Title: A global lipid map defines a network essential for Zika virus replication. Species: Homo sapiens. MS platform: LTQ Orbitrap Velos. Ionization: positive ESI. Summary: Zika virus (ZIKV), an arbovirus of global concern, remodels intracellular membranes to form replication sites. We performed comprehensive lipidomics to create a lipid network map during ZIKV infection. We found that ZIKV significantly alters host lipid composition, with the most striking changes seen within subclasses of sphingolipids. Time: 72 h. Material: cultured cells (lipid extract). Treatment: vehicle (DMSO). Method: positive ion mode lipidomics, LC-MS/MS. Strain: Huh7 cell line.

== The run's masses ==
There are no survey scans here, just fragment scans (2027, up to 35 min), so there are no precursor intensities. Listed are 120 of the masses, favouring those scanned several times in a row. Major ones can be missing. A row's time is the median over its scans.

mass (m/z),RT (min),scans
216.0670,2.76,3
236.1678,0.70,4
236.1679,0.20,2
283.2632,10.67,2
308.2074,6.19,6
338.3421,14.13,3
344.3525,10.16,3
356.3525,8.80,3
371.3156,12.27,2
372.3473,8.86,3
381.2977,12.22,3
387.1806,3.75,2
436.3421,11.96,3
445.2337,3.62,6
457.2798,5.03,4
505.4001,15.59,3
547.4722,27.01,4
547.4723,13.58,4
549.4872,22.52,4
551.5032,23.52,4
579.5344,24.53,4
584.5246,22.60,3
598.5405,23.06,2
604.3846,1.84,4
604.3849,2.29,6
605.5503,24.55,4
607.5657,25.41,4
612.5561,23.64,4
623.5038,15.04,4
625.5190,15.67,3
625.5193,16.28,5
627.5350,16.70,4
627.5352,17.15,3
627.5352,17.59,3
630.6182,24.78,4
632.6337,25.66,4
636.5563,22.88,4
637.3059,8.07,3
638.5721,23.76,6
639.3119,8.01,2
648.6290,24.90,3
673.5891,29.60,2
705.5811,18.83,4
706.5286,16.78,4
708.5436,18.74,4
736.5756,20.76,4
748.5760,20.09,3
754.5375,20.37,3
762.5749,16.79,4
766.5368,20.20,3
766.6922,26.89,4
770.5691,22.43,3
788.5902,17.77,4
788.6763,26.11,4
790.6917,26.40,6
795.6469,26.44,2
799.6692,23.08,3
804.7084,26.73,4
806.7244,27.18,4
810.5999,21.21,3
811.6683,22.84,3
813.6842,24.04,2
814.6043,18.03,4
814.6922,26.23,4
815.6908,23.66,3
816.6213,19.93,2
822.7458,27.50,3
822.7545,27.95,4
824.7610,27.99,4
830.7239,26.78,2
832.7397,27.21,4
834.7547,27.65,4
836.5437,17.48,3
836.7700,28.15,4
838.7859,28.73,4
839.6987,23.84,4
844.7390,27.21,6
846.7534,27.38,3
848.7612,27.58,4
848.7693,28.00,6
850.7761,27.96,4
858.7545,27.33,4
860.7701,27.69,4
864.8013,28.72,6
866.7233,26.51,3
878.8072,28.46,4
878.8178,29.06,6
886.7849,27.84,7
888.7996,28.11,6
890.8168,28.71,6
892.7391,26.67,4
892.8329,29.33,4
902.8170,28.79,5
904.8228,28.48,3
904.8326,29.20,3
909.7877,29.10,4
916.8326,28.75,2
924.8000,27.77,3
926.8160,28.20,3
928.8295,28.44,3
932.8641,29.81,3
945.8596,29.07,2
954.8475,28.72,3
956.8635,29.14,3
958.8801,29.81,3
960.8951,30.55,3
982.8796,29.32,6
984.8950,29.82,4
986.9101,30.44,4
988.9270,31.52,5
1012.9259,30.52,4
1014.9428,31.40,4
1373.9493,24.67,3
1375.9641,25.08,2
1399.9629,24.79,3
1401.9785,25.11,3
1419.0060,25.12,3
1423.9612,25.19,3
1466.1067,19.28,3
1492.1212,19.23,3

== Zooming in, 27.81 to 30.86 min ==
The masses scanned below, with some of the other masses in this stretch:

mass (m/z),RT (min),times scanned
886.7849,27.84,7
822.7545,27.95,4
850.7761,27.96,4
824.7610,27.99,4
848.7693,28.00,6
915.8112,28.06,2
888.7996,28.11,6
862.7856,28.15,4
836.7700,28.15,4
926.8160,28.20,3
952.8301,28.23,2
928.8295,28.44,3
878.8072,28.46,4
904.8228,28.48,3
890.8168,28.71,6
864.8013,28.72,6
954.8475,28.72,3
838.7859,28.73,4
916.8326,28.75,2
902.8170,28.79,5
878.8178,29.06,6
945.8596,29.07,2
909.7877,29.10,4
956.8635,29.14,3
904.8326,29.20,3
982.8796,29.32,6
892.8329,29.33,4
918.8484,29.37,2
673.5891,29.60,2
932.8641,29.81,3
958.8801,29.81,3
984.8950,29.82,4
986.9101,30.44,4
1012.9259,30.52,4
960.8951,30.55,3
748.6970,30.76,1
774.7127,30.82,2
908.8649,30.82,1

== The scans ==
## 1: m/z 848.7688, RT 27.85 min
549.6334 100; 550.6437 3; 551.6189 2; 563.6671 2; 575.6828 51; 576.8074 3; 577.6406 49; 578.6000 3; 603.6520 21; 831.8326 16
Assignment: Composition C53H102NO6+; not identified further. A better scan would help confirm this.

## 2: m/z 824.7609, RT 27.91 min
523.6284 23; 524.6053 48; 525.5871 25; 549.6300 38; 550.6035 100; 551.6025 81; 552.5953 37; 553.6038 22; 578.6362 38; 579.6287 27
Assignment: Composition C51H100NO6+; not identified further. The selected precursor is its M+2 isotope peak.

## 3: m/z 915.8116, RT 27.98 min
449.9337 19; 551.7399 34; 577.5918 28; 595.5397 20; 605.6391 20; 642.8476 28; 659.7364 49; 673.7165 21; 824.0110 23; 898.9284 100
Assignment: Tentative composition C57H107N2O6+. Another ion of the same compound would help confirm this.

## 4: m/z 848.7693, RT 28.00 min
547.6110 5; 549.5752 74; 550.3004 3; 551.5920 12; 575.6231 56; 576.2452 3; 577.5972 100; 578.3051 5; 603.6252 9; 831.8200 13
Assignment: Composition C53H102NO6+; not identified further. A better scan would help confirm this.

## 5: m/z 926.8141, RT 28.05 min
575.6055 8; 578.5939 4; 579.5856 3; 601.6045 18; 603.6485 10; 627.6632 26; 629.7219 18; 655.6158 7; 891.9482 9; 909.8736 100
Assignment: Tentative composition C59H108NO6+. A better scan would help confirm this. Some main peaks are unassigned, so the spectrum may be mixed.

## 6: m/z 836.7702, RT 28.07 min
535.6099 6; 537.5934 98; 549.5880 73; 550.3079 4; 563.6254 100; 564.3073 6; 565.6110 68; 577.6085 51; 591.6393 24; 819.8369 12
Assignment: Composition C52H102NO6+; not identified further. A better scan would help confirm this.

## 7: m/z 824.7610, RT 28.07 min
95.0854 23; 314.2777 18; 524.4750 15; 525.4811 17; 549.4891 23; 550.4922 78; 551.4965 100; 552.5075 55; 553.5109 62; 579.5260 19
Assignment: Tentative composition C51H100NO6+. The selected precursor is its M+2 isotope peak.

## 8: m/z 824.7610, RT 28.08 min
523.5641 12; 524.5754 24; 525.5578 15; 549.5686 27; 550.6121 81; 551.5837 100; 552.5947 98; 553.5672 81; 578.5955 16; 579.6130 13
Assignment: Tentative composition C51H100NO6+. The selected precursor is its M+2 isotope peak.

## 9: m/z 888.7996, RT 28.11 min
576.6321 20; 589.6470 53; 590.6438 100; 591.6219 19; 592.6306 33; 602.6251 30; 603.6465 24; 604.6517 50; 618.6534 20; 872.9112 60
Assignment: Composition C56H106NO6+; not identified further. A better scan would help confirm this.

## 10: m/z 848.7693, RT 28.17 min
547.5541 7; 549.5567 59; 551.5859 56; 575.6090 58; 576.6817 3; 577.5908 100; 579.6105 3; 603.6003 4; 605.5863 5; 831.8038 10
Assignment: Composition C53H102NO6+; not identified further. A better scan would help confirm this.

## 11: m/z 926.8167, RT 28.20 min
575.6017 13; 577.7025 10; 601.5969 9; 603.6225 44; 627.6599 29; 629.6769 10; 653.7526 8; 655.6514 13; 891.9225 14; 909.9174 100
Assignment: Tentative composition C59H108NO6+. Some main peaks are unassigned, so the spectrum may be mixed.

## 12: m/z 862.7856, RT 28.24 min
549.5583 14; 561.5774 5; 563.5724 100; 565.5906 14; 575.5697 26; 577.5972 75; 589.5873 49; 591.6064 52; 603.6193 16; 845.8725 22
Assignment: Tentative composition C54H104NO6+.

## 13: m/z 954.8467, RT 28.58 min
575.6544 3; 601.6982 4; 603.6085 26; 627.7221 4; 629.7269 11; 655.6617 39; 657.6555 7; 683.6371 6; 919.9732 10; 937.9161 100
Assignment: Tentative composition C61H112NO6+. A better scan would help confirm this. Some main peaks are unassigned, so the spectrum may be mixed.

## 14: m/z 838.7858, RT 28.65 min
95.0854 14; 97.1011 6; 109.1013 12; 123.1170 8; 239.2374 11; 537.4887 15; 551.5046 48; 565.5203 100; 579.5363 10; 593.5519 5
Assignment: triacylglycerol; TG 49:0; C52H100O6; [M+NH4]+. Only the total of carbons and double bonds is known.
Peak assignments: 95.0854: C7H11+; 97.1011: C7H13+; 109.1013: C8H13+; 123.1170: C9H15+; 239.2374: C16H31O+; 537.4887: C34H65O4+; 551.5046: C35H67O4+; 565.5203: C36H69O4+; 579.5363: C37H71O4+; 593.5519: C38H73O4+

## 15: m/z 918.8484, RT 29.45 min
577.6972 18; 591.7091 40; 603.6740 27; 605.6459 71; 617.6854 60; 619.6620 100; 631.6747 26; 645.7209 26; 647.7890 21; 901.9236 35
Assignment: Composition C58H112NO6+; not identified further. Confidence 0.93. Likely class: Glycerolipids.
Peak assignments: 631.6747: C44H87O+

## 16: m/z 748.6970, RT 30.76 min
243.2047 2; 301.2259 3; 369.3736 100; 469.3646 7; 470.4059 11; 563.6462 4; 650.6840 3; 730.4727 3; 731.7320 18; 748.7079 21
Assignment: Tentatively the lipid CE 24:3 (C51H86O2, [M+NH4]+). Confidence 0.61.
Peak assignments: 369.3736: C24H49O2+

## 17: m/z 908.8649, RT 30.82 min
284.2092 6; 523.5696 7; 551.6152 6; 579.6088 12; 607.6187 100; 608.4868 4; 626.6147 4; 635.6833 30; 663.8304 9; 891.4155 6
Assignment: Composition C57H114NO6+; not identified further.

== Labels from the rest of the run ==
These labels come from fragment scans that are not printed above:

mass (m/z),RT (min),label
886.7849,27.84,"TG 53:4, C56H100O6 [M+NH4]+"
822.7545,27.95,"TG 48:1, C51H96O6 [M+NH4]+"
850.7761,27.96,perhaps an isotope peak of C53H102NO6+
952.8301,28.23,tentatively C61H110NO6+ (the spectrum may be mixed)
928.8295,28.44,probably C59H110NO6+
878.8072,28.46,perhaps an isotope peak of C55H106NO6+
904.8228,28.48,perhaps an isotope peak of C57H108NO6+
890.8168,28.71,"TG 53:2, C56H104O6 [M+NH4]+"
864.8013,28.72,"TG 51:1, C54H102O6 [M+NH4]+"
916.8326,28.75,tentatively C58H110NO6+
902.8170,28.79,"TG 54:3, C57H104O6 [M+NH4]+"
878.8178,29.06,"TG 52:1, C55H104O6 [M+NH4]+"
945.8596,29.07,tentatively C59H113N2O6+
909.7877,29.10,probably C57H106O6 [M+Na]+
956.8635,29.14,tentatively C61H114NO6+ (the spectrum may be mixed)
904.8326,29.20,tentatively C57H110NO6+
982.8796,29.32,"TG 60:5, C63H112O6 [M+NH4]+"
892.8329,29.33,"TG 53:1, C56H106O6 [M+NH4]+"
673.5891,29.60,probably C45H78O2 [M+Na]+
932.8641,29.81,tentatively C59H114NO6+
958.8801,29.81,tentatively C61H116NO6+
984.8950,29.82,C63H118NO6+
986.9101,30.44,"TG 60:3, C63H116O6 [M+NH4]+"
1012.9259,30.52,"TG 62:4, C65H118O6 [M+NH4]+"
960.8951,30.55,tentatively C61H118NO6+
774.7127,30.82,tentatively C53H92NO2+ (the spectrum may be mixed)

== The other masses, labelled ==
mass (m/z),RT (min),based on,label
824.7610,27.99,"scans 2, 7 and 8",perhaps an isotope peak of C51H100NO6+
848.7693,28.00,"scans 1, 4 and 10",probably C53H102NO6+
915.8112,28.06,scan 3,tentatively C57H107N2O6+
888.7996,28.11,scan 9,probably C56H106NO6+
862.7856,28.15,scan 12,tentatively C54H104NO6+
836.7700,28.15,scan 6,probably C52H102NO6+
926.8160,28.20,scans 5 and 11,tentatively C59H108NO6+ (the spectrum may be mixed)
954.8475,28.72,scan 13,tentatively C61H112NO6+ (the spectrum may be mixed)
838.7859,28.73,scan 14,"TG 49:0, C52H100O6 [M+NH4]+"
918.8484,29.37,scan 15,C58H112NO6+
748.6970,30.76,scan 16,"tentatively CE 24:3, C51H86O2 [M+NH4]+"
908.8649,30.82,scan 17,probably C57H114NO6+